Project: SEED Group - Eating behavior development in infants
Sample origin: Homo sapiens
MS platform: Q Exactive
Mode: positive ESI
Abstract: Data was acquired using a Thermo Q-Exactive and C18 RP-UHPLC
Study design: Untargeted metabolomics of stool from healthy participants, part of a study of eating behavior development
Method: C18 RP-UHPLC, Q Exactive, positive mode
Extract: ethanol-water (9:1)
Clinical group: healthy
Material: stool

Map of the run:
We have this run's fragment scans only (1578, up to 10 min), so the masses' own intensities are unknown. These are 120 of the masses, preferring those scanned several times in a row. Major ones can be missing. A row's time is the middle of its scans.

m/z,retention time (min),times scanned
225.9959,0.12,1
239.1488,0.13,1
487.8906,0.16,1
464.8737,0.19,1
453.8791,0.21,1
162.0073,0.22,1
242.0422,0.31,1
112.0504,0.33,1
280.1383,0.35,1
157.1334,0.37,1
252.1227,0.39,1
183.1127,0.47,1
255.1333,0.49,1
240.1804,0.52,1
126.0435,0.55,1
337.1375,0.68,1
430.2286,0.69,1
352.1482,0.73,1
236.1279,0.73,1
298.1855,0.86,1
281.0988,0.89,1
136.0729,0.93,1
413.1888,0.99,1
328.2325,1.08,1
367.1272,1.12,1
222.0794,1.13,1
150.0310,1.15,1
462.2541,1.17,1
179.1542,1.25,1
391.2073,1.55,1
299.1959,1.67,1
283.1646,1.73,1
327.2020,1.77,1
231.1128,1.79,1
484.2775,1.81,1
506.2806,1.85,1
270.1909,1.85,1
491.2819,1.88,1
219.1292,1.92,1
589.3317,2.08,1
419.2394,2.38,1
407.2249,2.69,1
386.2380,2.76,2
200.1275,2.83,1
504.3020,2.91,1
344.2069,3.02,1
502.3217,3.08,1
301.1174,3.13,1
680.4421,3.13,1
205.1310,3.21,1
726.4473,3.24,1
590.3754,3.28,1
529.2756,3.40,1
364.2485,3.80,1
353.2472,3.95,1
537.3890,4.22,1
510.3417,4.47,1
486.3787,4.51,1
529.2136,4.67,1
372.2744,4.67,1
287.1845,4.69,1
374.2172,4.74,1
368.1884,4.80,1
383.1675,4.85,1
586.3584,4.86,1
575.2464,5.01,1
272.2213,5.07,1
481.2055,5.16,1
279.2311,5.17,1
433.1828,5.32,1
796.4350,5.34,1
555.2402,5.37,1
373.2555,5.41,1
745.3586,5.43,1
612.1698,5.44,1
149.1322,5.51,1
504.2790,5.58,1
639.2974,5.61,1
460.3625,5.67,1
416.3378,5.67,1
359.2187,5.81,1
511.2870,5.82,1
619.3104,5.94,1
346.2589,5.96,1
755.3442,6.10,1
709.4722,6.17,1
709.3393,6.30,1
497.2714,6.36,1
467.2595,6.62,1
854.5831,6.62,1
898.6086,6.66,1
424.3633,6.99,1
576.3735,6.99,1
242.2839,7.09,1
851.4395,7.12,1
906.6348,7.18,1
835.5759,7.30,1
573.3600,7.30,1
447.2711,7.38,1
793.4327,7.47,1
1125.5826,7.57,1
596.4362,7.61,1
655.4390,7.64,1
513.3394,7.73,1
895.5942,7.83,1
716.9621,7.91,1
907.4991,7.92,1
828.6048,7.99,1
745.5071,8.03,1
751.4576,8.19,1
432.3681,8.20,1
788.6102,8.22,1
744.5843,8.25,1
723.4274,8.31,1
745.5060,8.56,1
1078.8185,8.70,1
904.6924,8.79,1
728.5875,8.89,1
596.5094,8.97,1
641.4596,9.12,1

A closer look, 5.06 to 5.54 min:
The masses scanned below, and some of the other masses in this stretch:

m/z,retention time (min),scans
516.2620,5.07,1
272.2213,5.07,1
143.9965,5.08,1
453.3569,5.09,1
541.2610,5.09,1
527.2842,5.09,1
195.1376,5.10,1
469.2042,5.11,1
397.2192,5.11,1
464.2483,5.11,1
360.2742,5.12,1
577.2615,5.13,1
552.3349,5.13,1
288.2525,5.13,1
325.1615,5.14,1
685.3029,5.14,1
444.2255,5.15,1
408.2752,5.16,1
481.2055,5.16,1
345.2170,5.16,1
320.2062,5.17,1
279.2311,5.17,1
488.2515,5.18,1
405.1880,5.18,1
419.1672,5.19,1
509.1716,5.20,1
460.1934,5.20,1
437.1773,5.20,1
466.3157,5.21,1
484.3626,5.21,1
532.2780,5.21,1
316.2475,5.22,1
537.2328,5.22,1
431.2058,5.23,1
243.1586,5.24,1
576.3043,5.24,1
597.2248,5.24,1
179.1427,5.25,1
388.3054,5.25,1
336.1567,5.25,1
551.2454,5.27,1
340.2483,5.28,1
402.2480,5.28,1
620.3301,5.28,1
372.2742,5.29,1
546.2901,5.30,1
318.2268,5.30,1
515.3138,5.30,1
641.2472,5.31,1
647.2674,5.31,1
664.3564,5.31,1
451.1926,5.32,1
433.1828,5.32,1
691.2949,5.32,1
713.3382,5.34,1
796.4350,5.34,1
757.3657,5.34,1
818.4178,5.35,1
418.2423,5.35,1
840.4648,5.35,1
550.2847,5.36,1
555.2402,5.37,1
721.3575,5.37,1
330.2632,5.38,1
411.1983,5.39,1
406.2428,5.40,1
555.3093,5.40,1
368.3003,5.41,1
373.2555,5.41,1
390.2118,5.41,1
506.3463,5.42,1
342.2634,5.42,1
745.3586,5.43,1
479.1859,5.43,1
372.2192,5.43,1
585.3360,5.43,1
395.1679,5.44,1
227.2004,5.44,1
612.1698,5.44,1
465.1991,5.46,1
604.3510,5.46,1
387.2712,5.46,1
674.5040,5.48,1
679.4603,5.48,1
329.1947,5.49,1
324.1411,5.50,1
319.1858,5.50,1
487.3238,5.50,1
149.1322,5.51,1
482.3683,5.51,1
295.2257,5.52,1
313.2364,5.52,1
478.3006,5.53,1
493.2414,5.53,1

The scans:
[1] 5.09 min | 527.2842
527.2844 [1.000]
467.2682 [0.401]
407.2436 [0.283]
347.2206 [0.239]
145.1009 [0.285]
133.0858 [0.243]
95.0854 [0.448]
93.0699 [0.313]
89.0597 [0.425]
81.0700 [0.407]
Ranked ion formulas (unconfirmed): C27H43O10+, score 0.80. Under C27H43O10+: assigned ions: 407.2436 C23H35O6+, 347.2206 C21H31O4+, 145.1009 C11H13+, 95.0854 C7H11+, 93.0699 C7H9+, 89.0597 C4H9O2+, 81.0700 C6H9+. Losses from the precursor: C6H12O6 to 347.2206.

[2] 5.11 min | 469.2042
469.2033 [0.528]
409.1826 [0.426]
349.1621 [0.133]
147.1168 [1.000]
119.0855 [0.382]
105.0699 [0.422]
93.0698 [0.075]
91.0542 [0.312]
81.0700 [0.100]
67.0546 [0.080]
C21H34NaO10+; most likely C21H34O10 as [M+Na]+. No structure assigned. Confidence 0.93. Class: Carboxylic acids and derivatives.
Assigned peaks: 67.0546 = C5H7+ | 81.0700 = C6H9+ | 91.0542 = C7H7+ | 93.0698 = C7H9+ | 105.0699 = C8H9+ | 119.0855 = C9H11+ | 147.1168 = C11H15+ | 349.1621 = C17H26NaO6+ loss of C4H8O4 | 409.1826 = C19H30NaO8+ loss of C2H4O2 | 469.2033 = C21H34NaO10+ precursor

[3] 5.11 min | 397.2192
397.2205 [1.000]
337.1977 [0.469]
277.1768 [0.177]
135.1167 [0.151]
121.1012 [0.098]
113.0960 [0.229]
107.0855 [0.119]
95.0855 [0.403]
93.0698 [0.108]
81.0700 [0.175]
C19H34NaO7+; most likely C19H34O7 as [M+Na]+. No structure assigned. Confidence 0.93.
Assigned peaks: 81.0700 = C6H9+ | 93.0698 = C7H9+ | 95.0855 = C7H11+ | 107.0855 = C8H11+ | 113.0960 = C7H13O+ | 121.1012 = C9H13+ | 135.1167 = C10H15+ | 277.1768 = C15H26NaO3+ loss of C4H8O4 | 337.1977 = C17H30NaO5+ loss of C2H4O2 | 397.2205 = C19H34NaO7+ precursor

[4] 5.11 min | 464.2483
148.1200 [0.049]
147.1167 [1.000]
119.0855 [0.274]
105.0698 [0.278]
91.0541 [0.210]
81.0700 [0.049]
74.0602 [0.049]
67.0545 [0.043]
Elutes with scan 2, and the two masses fit one molecule, C21H34O10, as [M+Na]+ there and [M+NH4]+ here. That would make the ion C21H38NO10+.
Assigned peaks: 67.0545 = C5H7+ | 81.0700 = C6H9+ | 91.0541 = C7H7+ | 105.0698 = C8H9+ | 119.0855 = C9H11+ | 147.1167 = C11H15+

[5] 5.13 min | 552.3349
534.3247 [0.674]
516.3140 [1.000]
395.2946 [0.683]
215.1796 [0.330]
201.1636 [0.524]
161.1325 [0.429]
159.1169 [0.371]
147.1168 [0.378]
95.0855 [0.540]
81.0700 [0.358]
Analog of Cys-UDCA (CC(CCC(=O)NC(CS)C(=O)O)C1CCC2C3C(O)CC4CC(O)CCC4(C)C3CCC12C); mass difference +56.0262, +C3H4O. Ion C30H50NO6S+, neutral C30H49NO6S. The scaffold is a hypothesis.
Assigned peaks: 81.0700 = C6H9+ | 95.0855 = C7H11+ | 147.1168 = C11H15+ | 159.1169 = C12H15+ | 161.1325 = C12H17+ | 201.1636 = C15H21+ | 215.1796 = C16H23+ | 395.2946 = C27H39O2+ | 516.3140 = C30H46NO4S+ loss of 2 H2O

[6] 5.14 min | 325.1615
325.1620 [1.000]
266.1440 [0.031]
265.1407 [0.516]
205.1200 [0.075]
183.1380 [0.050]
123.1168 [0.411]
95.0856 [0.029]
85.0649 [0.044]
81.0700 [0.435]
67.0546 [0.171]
C15H26NaO6+; most likely C15H26O6 as [M+Na]+. No structure assigned. Confidence 1.00. Class: Carboxylic acids and derivatives.
Assigned peaks: 67.0546 = C5H7+ | 81.0700 = C6H9+ | 85.0649 = C5H9O+ | 95.0856 = C7H11+ | 123.1168 = C9H15+ | 183.1380 = C11H19O2+ loss of C4H7NaO4 | 205.1200 = C11H18NaO2+ loss of C4H8O4 | 265.1407 = C13H22NaO4+ loss of C2H4O2 | 325.1620 = C15H26NaO6+ precursor
Candidates for C15H26O6 [M+Na]+, with the chance of each: (3,6-diacetyloxy-2,4-dimethylheptyl) acetate, CC(=O)OCC(C)C(OC(C)=O)C(C)CC(C)OC(C)=O: 0.05 | [(3R,4S,6R)-4,6-diacetyloxy-7-methyloctan-3-yl] acetate, CCC(OC(C)=O)C(CC(OC(C)=O)C(C)C)OC(C)=O: 0.04 | CCCCCC(OC(C)=O)C(CCOC(C)=O)OC(C)=O (in silico): 0.03 | not listed: 0.88

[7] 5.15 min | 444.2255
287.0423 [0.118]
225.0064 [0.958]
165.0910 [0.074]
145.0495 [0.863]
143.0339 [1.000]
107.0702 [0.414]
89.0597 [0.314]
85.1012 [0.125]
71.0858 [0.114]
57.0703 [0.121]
C18H38NO9S+; most likely C18H34O9S as [M+NH4]+. No structure assigned. Confidence 0.97. Class: Fatty Acyls.
Assigned peaks: 57.0703 = C4H9+ | 71.0858 = C5H11+ | 85.1012 = C6H13+ | 89.0597 = C4H9O2+ | 107.0702 = C4H11O3+ | 143.0339 = C6H7O4+ | 145.0495 = C6H9O4+ | 165.0910 = C10H13O2+ | 225.0064 = C6H9O7S+ | 287.0423 = C8H15O9S+ loss of C10H23N
Candidates for C18H34O9S [M+NH4]+, with the chance of each: CCCCCCCCCCOCCOCCOC(=O)CC(C(=O)O)S(=O)(=O)O (in silico): 0.08 | CCCCCCCCCCOCCOCCOC(=O)C(CC(=O)O)S(=O)(=O)O (in silico): 0.05 | not listed: 0.87

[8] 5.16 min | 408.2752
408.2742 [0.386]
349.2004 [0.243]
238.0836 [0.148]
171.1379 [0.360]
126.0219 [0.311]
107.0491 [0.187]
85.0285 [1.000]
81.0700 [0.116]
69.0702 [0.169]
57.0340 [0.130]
[M+H]+ of CAR 16:4;O, C23H37NO5 (rule-based lipid annotation).
Assigned peaks: 57.0340 = C3H5O+ | 69.0702 = C5H9+ | 81.0700 = C6H9+ | 85.0285 = C4H5O2+ | 107.0491 = C7H7O+ | 171.1379 = C10H19O2+ | 238.0836 = C12H14O5+• | 349.2004 = C20H29O5+ loss of C3H9N | 408.2742 = C23H38NO5+ precursor

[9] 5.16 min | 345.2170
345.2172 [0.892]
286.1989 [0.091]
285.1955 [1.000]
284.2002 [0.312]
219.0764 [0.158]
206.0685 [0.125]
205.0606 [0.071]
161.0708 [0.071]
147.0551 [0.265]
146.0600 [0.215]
C20H29N2O3+; most likely C20H28N2O3 as [M+H]+. No structure assigned. Confidence 0.86.
Assigned peaks: 146.0600 = C9H8NO+ loss of C11H21NO2 | 147.0551 = C8H7N2O+ loss of C12H22O2 | 161.0708 = C9H9N2O+ loss of C11H20O2 | 205.0606 = C10H9N2O3+ loss of C10H20 | 206.0685 = C10H10N2O3+• | 219.0764 = C11H11N2O3+ loss of C9H18 | 284.2002 = C19H26NO+ loss of CH3NO2 | 285.1955 = C18H25N2O+ loss of C2H4O2 | 345.2172 = C20H29N2O3+ precursor

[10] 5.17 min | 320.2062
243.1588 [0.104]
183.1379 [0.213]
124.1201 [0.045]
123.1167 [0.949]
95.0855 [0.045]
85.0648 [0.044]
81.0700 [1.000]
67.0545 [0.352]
Comes out with scan 6, and the two masses fit one molecule, C15H26O6, as [M+Na]+ there and [M+NH4]+ here. The ion is then C15H30NO6+.
Assigned peaks: 67.0545 = C5H7+ | 81.0700 = C6H9+ | 85.0648 = C5H9O+ | 95.0855 = C7H11+ | 123.1167 = C9H15+ loss of C6H15NO6 | 183.1379 = C11H19O2+ loss of C4H11NO4 | 243.1588 = C13H23O4+ loss of C2H7NO2

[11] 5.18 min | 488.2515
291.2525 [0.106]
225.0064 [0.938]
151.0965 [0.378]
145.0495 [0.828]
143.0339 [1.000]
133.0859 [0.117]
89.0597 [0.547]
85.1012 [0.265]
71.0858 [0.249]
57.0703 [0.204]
C20H42NO10S+; most likely C20H38O10S as [M+NH4]+. No structure assigned. Confidence 0.99. Class: Fatty Acyls.
Assigned peaks: 57.0703 = C4H9+ | 71.0858 = C5H11+ | 85.1012 = C6H13+ | 89.0597 = C4H9O2+ | 143.0339 = C6H7O4+ | 145.0495 = C6H9O4+ | 151.0965 = C6H15O4+ | 225.0064 = C6H9O7S+ | 291.2525 = C16H35O4+ loss of C4H7NO6S
Candidates for C20H38O10S [M+NH4]+, with the chance of each: CCCCCCCCCCOCCOCCOCCOC(=O)CC(C(=O)O)S(=O)(=O)O (in silico): 0.08 | CCCCCCCCCCOCCOCCOCCOC(=O)C(CC(=O)O)S(=O)(=O)O (in silico): 0.06 | not listed: 0.86

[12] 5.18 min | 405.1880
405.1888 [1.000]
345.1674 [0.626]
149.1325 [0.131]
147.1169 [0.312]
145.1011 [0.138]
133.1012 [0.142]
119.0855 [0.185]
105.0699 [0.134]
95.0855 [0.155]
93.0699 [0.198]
C20H30NaO7+; most likely C20H30O7 as [M+Na]+. No structure assigned. Confidence 0.98.
Assigned peaks: 93.0699 = C7H9+ | 95.0855 = C7H11+ | 105.0699 = C8H9+ | 119.0855 = C9H11+ | 145.1011 = C11H13+ | 147.1169 = C11H15+ | 149.1325 = C11H17+ | 345.1674 = C18H26NaO5+ loss of C2H4O2 | 405.1888 = C20H30NaO7+ precursor
Candidates for C20H30O7 [M+Na]+, with the chance of each: C=CCCCC(OC(C)=O)C1OCC(C(=C)C)C(OC(C)=O)C1OC(C)=O: 0.10 | not listed: 0.90

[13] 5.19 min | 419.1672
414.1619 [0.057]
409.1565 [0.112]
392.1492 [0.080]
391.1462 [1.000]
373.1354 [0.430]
Tentative composition C20H28NaO8+. This ion alone may not settle the call. Some main peaks are unassigned, so the spectrum may be mixed.

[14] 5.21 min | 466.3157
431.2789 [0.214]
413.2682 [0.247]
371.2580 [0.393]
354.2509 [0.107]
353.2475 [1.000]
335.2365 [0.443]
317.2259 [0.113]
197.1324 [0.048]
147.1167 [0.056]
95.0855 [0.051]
C26H44NO6+; most likely C26H40O6 as [M+NH4]+. No structure assigned. Confidence 0.99. Class: Steroids and steroid derivatives.
Assigned peaks: 95.0855 = C7H11+ | 147.1167 = C11H15+ | 197.1324 = C15H17+ | 317.2259 = C24H29+ | 335.2365 = C24H31O+ | 353.2475 = C24H33O2+ | 371.2580 = C24H35O3+ | 413.2682 = C26H37O4+ loss of 2 H2O + NH3 | 431.2789 = C26H39O5+ loss of H2O + NH3
Candidates for C26H40O6 [M+NH4]+, with the chance of each: CC(=O)OC1CC2CC(O)CCC2(C)C2CC(=O)C3(C)C(C(C)CCC(=O)O)CCC3C12: 0.09 | CC(CCC(=O)OCCO)C1CCC2C3C(=O)CC4CC(O)CCC4(C)C3CC(=O)C12C: 0.06 | not listed: 0.85

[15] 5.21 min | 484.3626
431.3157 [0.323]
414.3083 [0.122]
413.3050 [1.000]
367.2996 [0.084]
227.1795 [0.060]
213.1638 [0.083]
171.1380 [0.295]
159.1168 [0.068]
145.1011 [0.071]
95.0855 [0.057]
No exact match. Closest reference: trihydroxycholestanoic acid, CC(CCCC(C)C1CCC2C3C(O)CC4CC(O)CCC4(C)C3CC(O)C12C)C(=O)O ([M+NH4]+ 468.3684), shifted by +15.9949 (+O). Ion C27H50NO6+, neutral C27H46O6. Likely change: an extra oxygen (hydroxylated or oxidized form). Treat the relationship as a lead only.
Assigned peaks: 95.0855 = C7H11+ | 145.1011 = C11H13+ | 159.1168 = C12H15+ | 213.1638 = C16H21+ | 227.1795 = C17H23+ | 413.3050 = C27H41O3+ | 431.3157 = C27H43O4+ loss of 2 H2O + NH3

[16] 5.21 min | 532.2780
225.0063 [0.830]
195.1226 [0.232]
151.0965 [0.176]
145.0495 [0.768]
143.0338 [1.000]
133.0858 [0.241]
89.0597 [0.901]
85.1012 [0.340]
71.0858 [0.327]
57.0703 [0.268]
C22H46NO11S+; most likely C22H42O11S as [M+NH4]+. No structure assigned. Confidence 0.95. Class: Fatty Acyls.
Assigned peaks: 57.0703 = C4H9+ | 71.0858 = C5H11+ | 85.1012 = C6H13+ | 89.0597 = C4H9O2+ | 143.0338 = C6H7O4+ | 145.0495 = C6H9O4+ | 151.0965 = C6H15O4+ | 195.1226 = C8H19O5+ | 225.0063 = C6H9O7S+

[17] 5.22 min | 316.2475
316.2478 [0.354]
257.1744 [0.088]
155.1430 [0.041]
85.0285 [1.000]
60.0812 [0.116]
Lipid CAR 10:0 (C17H33NO4, [M+H]+), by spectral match. The spectrum gives chain length, not branching or attachment site. Belongs to acylcarnitine.
Assigned peaks: 60.0812 = C3H10N+ | 85.0285 = C4H5O2+ | 155.1430 = C10H19O+ loss of C7H15NO3 | 257.1744 = C14H25O4+ loss of C3H9N | 316.2478 = C17H34NO4+ precursor

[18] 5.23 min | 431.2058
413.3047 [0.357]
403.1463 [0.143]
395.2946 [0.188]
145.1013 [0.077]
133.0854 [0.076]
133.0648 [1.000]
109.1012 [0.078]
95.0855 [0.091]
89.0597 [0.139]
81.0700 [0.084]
The ion is C24H31O7+. This ion alone may not settle the call. Confidence 0.91.
Assigned peaks: 81.0700 = C6H9+ | 95.0855 = C7H11+ | 109.1012 = C8H13+ | 133.0648 = C9H9O+ | 145.1013 = C11H13+

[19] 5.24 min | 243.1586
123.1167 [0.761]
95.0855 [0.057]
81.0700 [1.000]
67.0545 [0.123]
C13H23O4+; most likely C13H22O4 as [M+H]+. No structure assigned. Confidence 0.94.
Assigned peaks: 67.0545 = C5H7+ loss of C8H16O4 | 81.0700 = C6H9+ loss of C7H14O4 | 95.0855 = C7H11+ loss of C6H12O4 | 123.1167 = C9H15+ loss of C4H8O4

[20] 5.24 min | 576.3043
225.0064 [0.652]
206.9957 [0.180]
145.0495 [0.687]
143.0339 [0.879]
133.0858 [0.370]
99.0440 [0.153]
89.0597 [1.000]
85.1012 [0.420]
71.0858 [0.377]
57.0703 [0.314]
C24H50NO12S+; most likely C24H46O12S as [M+NH4]+. No structure assigned. Confidence 0.94.
Assigned peaks: 57.0703 = C4H9+ | 71.0858 = C5H11+ | 85.1012 = C6H13+ | 89.0597 = C4H9O2+ | 99.0440 = C5H7O2+ | 143.0339 = C6H7O4+ | 145.0495 = C6H9O4+ | 206.9957 = C6H7O6S+ | 225.0064 = C6H9O7S+

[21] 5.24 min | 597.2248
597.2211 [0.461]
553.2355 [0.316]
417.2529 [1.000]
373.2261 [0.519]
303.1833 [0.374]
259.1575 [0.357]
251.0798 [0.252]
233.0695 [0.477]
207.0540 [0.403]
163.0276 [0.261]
Losses from the precursor: CO2 to 553.2355.

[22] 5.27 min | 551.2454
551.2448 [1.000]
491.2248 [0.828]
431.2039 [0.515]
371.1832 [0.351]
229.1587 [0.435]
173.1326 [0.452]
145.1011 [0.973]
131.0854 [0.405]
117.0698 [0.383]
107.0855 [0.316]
C26H40NaO11+; most likely C26H40O11 as [M+Na]+. No structure assigned. Confidence 0.99.
Assigned peaks: 107.0855 = C8H11+ | 117.0698 = C9H9+ | 131.0854 = C10H11+ | 145.1011 = C11H13+ | 173.1326 = C13H17+ | 229.1587 = C16H21O+ | 371.1832 = C20H28NaO5+ loss of C6H12O6 | 431.2039 = C22H32NaO7+ loss of C4H8O4 | 491.2248 = C24H36NaO9+ loss of C2H4O2 | 551.2448 = C26H40NaO11+ precursor

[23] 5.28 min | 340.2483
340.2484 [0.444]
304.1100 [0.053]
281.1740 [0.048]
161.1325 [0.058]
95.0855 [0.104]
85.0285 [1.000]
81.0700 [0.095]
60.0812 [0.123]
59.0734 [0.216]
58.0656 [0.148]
acylcarnitine; CAR 12:2; C19H33NO4; [M+H]+. The chain is known only by its carbons and double bonds.
Assigned peaks: 58.0656 = C3H8N+ | 60.0812 = C3H10N+ | 81.0700 = C6H9+ | 85.0285 = C4H5O2+ | 95.0855 = C7H11+ | 161.1325 = C12H17+ loss of C7H17NO4 | 281.1740 = C16H25O4+ loss of C3H9N | 340.2484 = C19H34NO4+ precursor

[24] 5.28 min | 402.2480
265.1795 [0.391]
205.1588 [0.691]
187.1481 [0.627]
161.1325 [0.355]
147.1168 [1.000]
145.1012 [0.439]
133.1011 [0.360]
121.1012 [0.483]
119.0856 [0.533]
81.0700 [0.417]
C20H36NO7+; most likely C20H32O7 as [M+NH4]+. No structure assigned. Confidence 0.99.
Assigned peaks: 81.0700 = C6H9+ | 119.0856 = C9H11+ | 121.1012 = C9H13+ | 145.1012 = C11H13+ | 147.1168 = C11H15+ | 161.1325 = C12H17+ | 187.1481 = C14H19+ | 205.1588 = C14H21O+ loss of C6H15NO6 | 265.1795 = C16H25O3+ loss of C4H11NO4

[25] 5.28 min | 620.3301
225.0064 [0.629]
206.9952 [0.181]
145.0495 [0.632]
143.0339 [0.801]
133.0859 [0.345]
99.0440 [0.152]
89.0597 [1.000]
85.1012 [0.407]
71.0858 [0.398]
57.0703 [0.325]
C26H54NO13S+; most likely C26H50O13S as [M+NH4]+. No structure assigned. Confidence 0.96. Class: Fatty Acyls.
Assigned peaks: 57.0703 = C4H9+ | 71.0858 = C5H11+ | 85.1012 = C6H13+ | 89.0597 = C4H9O2+ | 99.0440 = C5H7O2+ | 143.0339 = C6H7O4+ | 145.0495 = C6H9O4+ | 206.9952 = C6H7O6S+ | 225.0064 = C6H9O7S+
Candidates for C26H50O13S [M+NH4]+, with the chance of each: CCCCCCCCCCOCCOCCOCCOCCOCCOCCOC(=O)C(CC(=O)O)S(=O)(=O)O (in silico): 0.06 | CCCCCCCCCCOCCOCCOCCOCCOCCOCCOC(=O)CC(C(=O)O)S(=O)(=O)O (in silico): 0.05 | not listed: 0.89

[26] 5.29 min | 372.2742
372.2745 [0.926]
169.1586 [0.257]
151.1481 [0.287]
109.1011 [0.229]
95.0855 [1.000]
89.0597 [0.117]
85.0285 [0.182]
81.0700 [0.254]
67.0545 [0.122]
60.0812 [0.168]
The ion is C20H38NO5+. Confidence 0.94.
Assigned peaks: 60.0812 = C3H10N+ | 67.0545 = C5H7+ | 81.0700 = C6H9+ | 85.0285 = C4H5O2+ | 95.0855 = C7H11+ | 109.1011 = C8H13+ | 151.1481 = C11H19+ | 169.1586 = C11H21O+ | 372.2745 = C20H38NO5+ precursor

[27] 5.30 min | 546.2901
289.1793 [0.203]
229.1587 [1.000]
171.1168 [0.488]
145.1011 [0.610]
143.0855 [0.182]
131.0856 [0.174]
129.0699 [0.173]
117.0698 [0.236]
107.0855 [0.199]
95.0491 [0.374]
Appears at about the same time as scan 22, and together they fit one molecule, C26H40O11, as [M+Na]+ there and [M+NH4]+ here. So this ion is probably C26H44NO11+.
Assigned peaks: 95.0491 = C6H7O+ | 107.0855 = C8H11+ | 117.0698 = C9H9+ | 129.0699 = C10H9+ | 131.0856 = C10H11+ | 143.0855 = C11H11+ | 145.1011 = C11H13+ | 171.1168 = C13H15+ | 229.1587 = C16H21O+ | 289.1793 = C18H25O3+

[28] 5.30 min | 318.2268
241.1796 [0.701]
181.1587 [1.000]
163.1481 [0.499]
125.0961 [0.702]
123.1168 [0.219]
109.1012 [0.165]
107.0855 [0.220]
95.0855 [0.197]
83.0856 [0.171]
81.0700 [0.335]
C16H32NO5+; most likely C16H28O5 as [M+NH4]+. No structure assigned. Confidence 0.93.
Assigned peaks: 81.0700 = C6H9+ | 83.0856 = C6H11+ | 95.0855 = C7H11+ | 107.0855 = C8H11+ | 109.1012 = C8H13+ | 123.1168 = C9H15+ loss of C7H17NO5 | 125.0961 = C8H13O+ loss of C8H19NO4 | 163.1481 = C12H19+ | 181.1587 = C12H21O+ loss of C4H11NO4 | 241.1796 = C14H25O3+ loss of C2H7NO2

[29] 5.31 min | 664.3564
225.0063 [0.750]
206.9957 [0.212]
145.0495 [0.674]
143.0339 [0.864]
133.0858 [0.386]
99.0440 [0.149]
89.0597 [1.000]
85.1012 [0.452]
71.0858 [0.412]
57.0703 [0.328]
C28H58NO14S+; most likely C28H54O14S as [M+NH4]+. No structure assigned. Confidence 0.93. Class: Fatty Acyls.
Assigned peaks: 57.0703 = C4H9+ | 71.0858 = C5H11+ | 85.1012 = C6H13+ | 89.0597 = C4H9O2+ | 99.0440 = C5H7O2+ | 143.0339 = C6H7O4+ | 145.0495 = C6H9O4+ | 206.9957 = C6H7O6S+ | 225.0063 = C6H9O7S+
Candidates for C28H54O14S [M+NH4]+, with the chance of each: CCCCCCCCCCOCCOCCOCCOCCOCCOCCOCCOC(=O)CC(C(=O)O)S(=O)(=O)O (in silico): 0.05 | CCCCCCCCCCOCCOCCOCCOCCOCCOCCOCCOC(=O)C(CC(=O)O)S(=O)(=O)O (in silico): 0.05 | not listed: 0.90

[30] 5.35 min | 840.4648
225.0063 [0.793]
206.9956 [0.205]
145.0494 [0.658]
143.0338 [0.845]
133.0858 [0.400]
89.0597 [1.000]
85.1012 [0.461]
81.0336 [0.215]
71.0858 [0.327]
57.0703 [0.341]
Tentative composition C36H74NO18S+. Confidence 0.68.
Assigned peaks: 57.0703 = C4H9+ | 71.0858 = C5H11+ | 81.0336 = C5H5O+ | 85.1012 = C6H13+ | 89.0597 = C4H9O2+ | 143.0338 = C6H7O4+ | 145.0494 = C6H9O4+ | 206.9956 = C6H7O6S+ | 225.0063 = C6H9O7S+

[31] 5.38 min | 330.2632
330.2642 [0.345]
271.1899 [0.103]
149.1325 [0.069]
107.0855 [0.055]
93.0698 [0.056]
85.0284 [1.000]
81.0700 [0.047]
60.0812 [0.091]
CAR 11:0, C18H35NO4, [M+H]+; acylcarnitine by its class-specific fragments.
Assigned peaks: 60.0812 = C3H10N+ | 81.0700 = C6H9+ | 85.0284 = C4H5O2+ | 93.0698 = C7H9+ | 107.0855 = C8H11+ | 149.1325 = C11H17+ | 271.1899 = C15H27O4+ loss of C3H9N | 330.2642 = C18H36NO4+ precursor

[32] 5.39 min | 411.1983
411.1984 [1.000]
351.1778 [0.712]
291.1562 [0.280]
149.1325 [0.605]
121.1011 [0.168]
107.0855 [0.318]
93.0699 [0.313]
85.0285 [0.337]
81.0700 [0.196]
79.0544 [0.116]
C19H32NaO8+; most likely C19H32O8 as [M+Na]+. No structure assigned. Confidence 0.98. Class: Carboxylic acids and derivatives.
Assigned peaks: 79.0544 = C6H7+ | 81.0700 = C6H9+ | 85.0285 = C4H5O2+ | 93.0699 = C7H9+ | 107.0855 = C8H11+ | 121.1011 = C9H13+ | 149.1325 = C11H17+ | 291.1562 = C15H24NaO4+ loss of C4H8O4 | 351.1778 = C17H28NaO6+ loss of C2H4O2 | 411.1984 = C19H32NaO8+ precursor

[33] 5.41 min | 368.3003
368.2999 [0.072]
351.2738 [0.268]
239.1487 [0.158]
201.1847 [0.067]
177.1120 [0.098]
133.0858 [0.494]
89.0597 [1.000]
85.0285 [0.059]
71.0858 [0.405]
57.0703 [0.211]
C18H42NO6+; most likely C18H38O6 as [M+NH4]+. No structure assigned. Confidence 0.99. Class: Organooxygen compounds.
Assigned peaks: 57.0703 = C4H9+ | 71.0858 = C5H11+ | 85.0285 = C4H5O2+ | 89.0597 = C4H9O2+ | 177.1120 = C8H17O4+ | 201.1847 = C12H25O2+ | 239.1487 = C10H23O6+ loss of C8H19N | 351.2738 = C18H39O6+ loss of NH3 | 368.2999 = C18H42NO6+ precursor
Candidates for C18H38O6 [M+NH4]+, with the chance of each: 3,6,9,12,15-Pentaoxatricosan-1-ol, CCCCCCCCOCCOCCOCCOCCOCCO: 0.29 | CCC(C)CCCCOCCOCCOCCOCCOCCO: 0.11 | not listed: 0.60

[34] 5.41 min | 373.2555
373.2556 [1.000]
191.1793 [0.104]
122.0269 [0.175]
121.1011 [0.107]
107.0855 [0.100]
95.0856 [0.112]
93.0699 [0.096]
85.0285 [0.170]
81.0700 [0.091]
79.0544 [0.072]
Comes out with scan 33, and together they fit one molecule, C18H38O6, as [M+NH4]+ there and [M+Na]+ here. That would make the ion C18H38NaO6+.
Assigned peaks: 79.0544 = C6H7+ | 81.0700 = C6H9+ | 85.0285 = C4H5O2+ | 93.0699 = C7H9+ | 95.0856 = C7H11+ | 107.0855 = C8H11+ | 121.1011 = C9H13+ | 191.1793 = C14H23+ | 373.2556 = C18H38NaO6+ precursor

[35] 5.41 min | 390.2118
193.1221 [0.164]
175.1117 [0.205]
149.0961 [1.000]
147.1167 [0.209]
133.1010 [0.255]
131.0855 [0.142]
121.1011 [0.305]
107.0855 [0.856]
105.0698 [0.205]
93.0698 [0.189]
C18H32NO8+; most likely C18H28O8 as [M+NH4]+. No structure assigned. Confidence 0.99. Class: Carboxylic acids and derivatives.
Assigned peaks: 93.0698 = C7H9+ | 105.0698 = C8H9+ | 107.0855 = C8H11+ | 121.1011 = C9H13+ | 131.0855 = C10H11+ | 147.1167 = C11H15+ | 149.0961 = C10H13O+ | 175.1117 = C12H15O+ | 193.1221 = C12H17O2+ loss of C6H15NO6

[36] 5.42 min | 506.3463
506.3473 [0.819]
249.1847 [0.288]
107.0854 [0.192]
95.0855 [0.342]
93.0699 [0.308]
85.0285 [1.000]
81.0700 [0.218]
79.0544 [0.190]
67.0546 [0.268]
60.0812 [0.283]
The ion is C29H48NO6+. Confidence 0.97. Class: Fatty Acyls.
Assigned peaks: 60.0812 = C3H10N+ | 67.0546 = C5H7+ | 79.0544 = C6H7+ | 81.0700 = C6H9+ | 85.0285 = C4H5O2+ | 93.0699 = C7H9+ | 95.0855 = C7H11+ | 107.0854 = C8H11+ | 249.1847 = C16H25O2+ | 506.3473 = C29H48NO6+ precursor

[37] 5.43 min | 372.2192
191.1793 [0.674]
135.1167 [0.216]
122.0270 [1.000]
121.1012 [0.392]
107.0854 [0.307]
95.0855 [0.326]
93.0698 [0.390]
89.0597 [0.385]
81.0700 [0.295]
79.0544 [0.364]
C19H34NO4S+; most likely C19H33NO4S as [M+H]+. No structure assigned. Confidence 0.94.
Assigned peaks: 79.0544 = C6H7+ | 81.0700 = C6H9+ | 93.0698 = C7H9+ | 95.0855 = C7H11+ | 107.0854 = C8H11+ | 121.1012 = C9H13+ | 122.0270 = C3H8NO2S+ | 135.1167 = C10H15+ | 191.1793 = C14H23+ loss of C5H11NO4S
Candidates for C19H33NO4S [M+H]+, with the chance of each: CCCCCCCCCC=CC=CC(CC(=O)O)SCC(N)C(=O)O (in silico): 0.10 | not listed: 0.90

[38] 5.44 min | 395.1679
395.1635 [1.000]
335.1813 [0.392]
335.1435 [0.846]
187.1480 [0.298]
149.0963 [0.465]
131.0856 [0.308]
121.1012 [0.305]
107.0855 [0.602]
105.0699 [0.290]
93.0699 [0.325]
Appears at about the same time as scan 35, and the two masses fit one molecule, C18H28O8, as [M+NH4]+ there and [M+Na]+ here. Without that clue: Low-mass fragments fit 149.0963 C10H13O+, 131.0856 C10H11+, 121.1012 C9H13+, 107.0855 C8H11+, 105.0699 C8H9+, 93.0699 C7H9+.

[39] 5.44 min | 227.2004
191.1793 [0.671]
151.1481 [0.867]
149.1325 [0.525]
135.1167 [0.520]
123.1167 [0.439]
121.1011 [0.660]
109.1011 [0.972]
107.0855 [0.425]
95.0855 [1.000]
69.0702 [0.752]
The ion is C14H27O2+. Confidence 1.00.
Assigned peaks: 69.0702 = C5H9+ loss of C9H18O2 | 95.0855 = C7H11+ loss of C7H16O2 | 107.0855 = C8H11+ | 109.1011 = C8H13+ loss of C6H14O2 | 121.1011 = C9H13+ | 123.1167 = C9H15+ loss of C5H12O2 | 149.1325 = C11H17+ | 151.1481 = C11H19+ loss of C3H8O2 | 191.1793 = C14H23+ loss of 2 H2O

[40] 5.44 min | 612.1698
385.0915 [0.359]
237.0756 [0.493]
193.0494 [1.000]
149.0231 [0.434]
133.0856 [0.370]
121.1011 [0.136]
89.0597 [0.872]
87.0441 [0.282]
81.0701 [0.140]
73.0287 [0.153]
C30H30NO13+; most likely C30H26O13 as [M+NH4]+. No structure assigned. Confidence 0.98. Class: Carboxylic acids and derivatives.
Assigned peaks: 73.0287 = C3H5O2+ | 81.0701 = C6H9+ | 87.0441 = C4H7O2+ | 89.0597 = C4H9O2+ | 121.1011 = C9H13+ | 149.0231 = C8H5O3+ | 193.0494 = C10H9O4+ | 237.0756 = C12H13O5+ | 385.0915 = C20H17O8+
Candidates for C30H26O13 [M+NH4]+, with the chance of each: O=C(O)c1ccc(C(=O)OCCOC(=O)c2ccc(C(=O)OCCOC(=O)c3ccc(C(=O)OCCO)cc3)cc2)cc1: 0.12 | O=C(O)c1ccccc1C(=O)OCCOC(=O)c1ccccc1C(=O)OCCOC(=O)c1ccccc1C(=O)OCCO (in silico): 0.03 | not listed: 0.85

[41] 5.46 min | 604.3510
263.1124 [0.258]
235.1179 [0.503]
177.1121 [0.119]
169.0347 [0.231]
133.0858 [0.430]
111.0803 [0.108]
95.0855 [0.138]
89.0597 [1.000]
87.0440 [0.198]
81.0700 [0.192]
Ranked ion formulas (unconfirmed): C30H54NO9S+, score 0.10. Low-mass fragments fit 111.0803 C7H11O+, 95.0855 C7H11+, 89.0597 C4H9O2+, 87.0440 C4H7O2+, 81.0700 C6H9+.

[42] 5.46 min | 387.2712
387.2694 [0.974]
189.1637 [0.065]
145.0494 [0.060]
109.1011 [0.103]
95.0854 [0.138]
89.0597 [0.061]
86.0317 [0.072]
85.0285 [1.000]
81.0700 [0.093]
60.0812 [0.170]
Low-mass fragments fit 109.1011 C8H13+, 95.0854 C7H11+, 89.0597 C4H9O2+, 85.0285 C4H5O2+, 81.0700 C6H9+, 60.0812 C3H10N+.

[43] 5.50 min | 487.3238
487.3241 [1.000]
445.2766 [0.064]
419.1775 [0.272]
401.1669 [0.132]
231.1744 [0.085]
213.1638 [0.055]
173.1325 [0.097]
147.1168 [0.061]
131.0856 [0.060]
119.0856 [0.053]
C24H48NaO8+; most likely C24H48O8 as [M+Na]+. No structure assigned. This ion alone may not settle the call. Confidence 0.82.
Assigned peaks: 119.0856 = C9H11+ | 131.0856 = C10H11+ | 147.1168 = C11H15+ | 173.1325 = C13H17+ | 213.1638 = C16H21+ | 231.1744 = C16H23O+ | 445.2766 = C21H42NaO8+ loss of C3H6 | 487.3241 = C24H48NaO8+ precursor

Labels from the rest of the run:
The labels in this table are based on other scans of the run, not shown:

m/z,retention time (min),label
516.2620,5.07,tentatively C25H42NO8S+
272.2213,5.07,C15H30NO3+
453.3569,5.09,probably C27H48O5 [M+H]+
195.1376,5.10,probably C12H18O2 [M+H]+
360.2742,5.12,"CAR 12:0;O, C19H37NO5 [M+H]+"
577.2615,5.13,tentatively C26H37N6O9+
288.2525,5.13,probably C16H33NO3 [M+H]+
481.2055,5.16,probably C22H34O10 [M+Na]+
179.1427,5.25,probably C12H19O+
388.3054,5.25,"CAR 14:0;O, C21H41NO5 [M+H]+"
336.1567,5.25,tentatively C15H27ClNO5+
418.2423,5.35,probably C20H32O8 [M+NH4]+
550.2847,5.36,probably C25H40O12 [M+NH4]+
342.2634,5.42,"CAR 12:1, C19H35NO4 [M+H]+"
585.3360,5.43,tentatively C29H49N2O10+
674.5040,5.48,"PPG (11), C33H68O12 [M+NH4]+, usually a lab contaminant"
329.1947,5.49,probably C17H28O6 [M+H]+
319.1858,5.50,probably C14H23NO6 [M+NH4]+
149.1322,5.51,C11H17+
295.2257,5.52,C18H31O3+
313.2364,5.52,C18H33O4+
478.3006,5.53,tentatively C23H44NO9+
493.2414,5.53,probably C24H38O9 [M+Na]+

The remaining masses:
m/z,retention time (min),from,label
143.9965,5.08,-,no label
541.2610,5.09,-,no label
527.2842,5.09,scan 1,no label
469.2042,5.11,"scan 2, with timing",probably [M+Na]+ of the molecule that gives 464.2483 (C21H34O10)
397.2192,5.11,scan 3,probably C19H34O7 [M+Na]+
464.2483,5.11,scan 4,probably C21H34O10 [M+NH4]+
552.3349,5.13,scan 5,C30H50NO6S+
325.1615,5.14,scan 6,probably C15H26O6 [M+Na]+
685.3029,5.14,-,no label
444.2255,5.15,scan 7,"probably C18H34O9S [M+NH4]+, in a PEG-type series, so probably a contaminant"
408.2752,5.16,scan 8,"CAR 16:4;O, C23H37NO5 [M+H]+"
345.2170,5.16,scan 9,probably C20H28N2O3 [M+H]+
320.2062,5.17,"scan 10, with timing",probably [M+NH4]+ of the molecule that gives 325.1615 (C15H26O6)
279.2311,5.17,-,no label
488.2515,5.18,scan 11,"probably C20H38O10S [M+NH4]+, in a PEG-type series, so probably a contaminant"
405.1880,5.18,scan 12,probably C20H30O7 [M+Na]+
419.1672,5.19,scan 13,tentatively C20H28NaO8+ (the spectrum may be mixed)
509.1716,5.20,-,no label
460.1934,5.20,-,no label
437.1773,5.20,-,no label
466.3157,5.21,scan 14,probably C26H40O6 [M+NH4]+
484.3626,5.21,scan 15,probably C27H46O6 [M+NH4]+
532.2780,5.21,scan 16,"probably C22H42O11S [M+NH4]+, in a PEG-type series, so probably a contaminant"
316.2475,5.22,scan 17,"putatively CAR 10:0, C17H33NO4 [M+H]+"
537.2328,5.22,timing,"probably [M+Na]+ of the molecule that gives 532.2780 (C22H42O11S), in a PEG-type series, so probably a contaminant"
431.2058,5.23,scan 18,probably C24H31O7+
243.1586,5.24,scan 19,probably C13H22O4 [M+H]+
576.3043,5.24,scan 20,"probably C24H46O12S [M+NH4]+, in a PEG-type series, so probably a contaminant"
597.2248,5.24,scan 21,no label
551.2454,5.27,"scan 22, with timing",probably [M+Na]+ of the molecule that gives 546.2901 (C26H40O11)
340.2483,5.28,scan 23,"CAR 12:2, C19H33NO4 [M+H]+"
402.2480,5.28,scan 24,probably C20H32O7 [M+NH4]+
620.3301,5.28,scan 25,"probably C26H50O13S [M+NH4]+, in a PEG-type series, so probably a contaminant"
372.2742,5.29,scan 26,C20H38NO5+
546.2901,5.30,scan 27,probably C26H40O11 [M+NH4]+
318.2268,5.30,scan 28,probably C16H28O5 [M+NH4]+
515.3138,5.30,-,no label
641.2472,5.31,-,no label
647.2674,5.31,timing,"probably [M+2Na-H]+ of the molecule that gives 620.3301 (C26H50O13S), in a PEG-type series, so probably a contaminant"
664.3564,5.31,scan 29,"probably C28H54O14S [M+NH4]+, in a PEG-type series, so probably a contaminant"
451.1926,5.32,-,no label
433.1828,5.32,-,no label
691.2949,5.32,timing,"probably [M+2Na-H]+ of the molecule that gives 664.3564 (C28H54O14S), in a PEG-type series, so probably a contaminant"
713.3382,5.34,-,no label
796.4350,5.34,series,"likely a PEG-type polymer or detergent, one of a series with steps of C2H4O"
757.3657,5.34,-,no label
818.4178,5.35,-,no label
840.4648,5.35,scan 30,tentatively C36H74NO18S+
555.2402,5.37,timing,probably [M+Na]+ of the molecule that gives 550.2847 (C25H40O12)
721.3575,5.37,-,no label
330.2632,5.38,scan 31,"CAR 11:0, C18H35NO4 [M+H]+"
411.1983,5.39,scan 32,probably C19H32O8 [M+Na]+
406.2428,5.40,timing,probably [M+NH4]+ of the molecule that gives 411.1983 (C19H32O8)
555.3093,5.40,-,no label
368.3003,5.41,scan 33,probably C18H38O6 [M+NH4]+
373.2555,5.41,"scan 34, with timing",probably [M+Na]+ of the molecule that gives 368.3003 (C18H38O6)
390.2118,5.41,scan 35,probably C18H28O8 [M+NH4]+
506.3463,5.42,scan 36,C29H48NO6+
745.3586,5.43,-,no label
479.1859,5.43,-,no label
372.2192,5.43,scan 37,probably C19H33NO4S [M+H]+
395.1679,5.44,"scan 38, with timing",probably [M+Na]+ of the molecule that gives 390.2118 (C18H28O8)
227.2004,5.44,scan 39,C14H27O2+
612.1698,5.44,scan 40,probably C30H26O13 [M+NH4]+
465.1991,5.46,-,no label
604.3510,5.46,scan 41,no label
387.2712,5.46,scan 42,no label
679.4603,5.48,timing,"probably [M+Na]+ of the molecule that gives 674.5040 (PPG (11)), usually a lab contaminant"
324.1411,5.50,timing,probably [M+Na]+ of the molecule that gives 319.1858 (C14H23NO6)
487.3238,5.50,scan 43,probably C24H48O8 [M+Na]+
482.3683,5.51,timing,probably [M+NH4]+ of the molecule that gives 487.3238 (C24H48O8)

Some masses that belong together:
- At 5.11 min, 2 masses probably come from one molecule, C21H34O10: 464.2483 [M+NH4]+ and 469.2042 [M+Na]+.
- At 5.14 min, 2 masses probably come from one molecule, C15H26O6: 325.1615 [M+Na]+ and 320.2062 [M+NH4]+.
- At 5.21 min, 2 masses probably come from one molecule, C22H42O11S, in a PEG-type series, so probably a contaminant: 532.2780 [M+NH4]+ and 537.2328 [M+Na]+.
- At 5.28 min, 2 masses probably come from one molecule, C26H50O13S, in a PEG-type series, so probably a contaminant: 620.3301 [M+NH4]+ and 647.2674 [M+2Na-H]+.
- At 5.30 min, 2 masses probably come from one molecule, C26H40O11: 546.2901 [M+NH4]+ and 551.2454 [M+Na]+.
- At 5.31 min, 2 masses probably come from one molecule, C28H54O14S, in a PEG-type series, so probably a contaminant: 664.3564 [M+NH4]+ and 691.2949 [M+2Na-H]+.
- At 5.36 min, 2 masses probably come from one molecule, C25H40O12: 550.2847 [M+NH4]+ and 555.2402 [M+Na]+.
- At 5.39 min, 2 masses probably come from one molecule, C19H32O8: 411.1983 [M+Na]+ and 406.2428 [M+NH4]+.
- At 5.41 min, 2 masses probably come from one molecule, C18H38O6: 368.3003 [M+NH4]+ and 373.2555 [M+Na]+.
- At 5.41 min, 2 masses probably come from one molecule, C18H28O8: 390.2118 [M+NH4]+ and 395.1679 [M+Na]+.
- At 5.48 min, 2 masses probably come from one molecule, PPG (11) (C33H68O12), usually a lab contaminant: 674.5040 [M+NH4]+ and 679.4603 [M+Na]+.
- At 5.50 min, 2 masses probably come from one molecule, C14H23NO6: 319.1858 [M+NH4]+ and 324.1411 [M+Na]+.
- At 5.50 min, 2 masses probably come from one molecule, C24H48O8: 487.3238 [M+Na]+ and 482.3683 [M+NH4]+.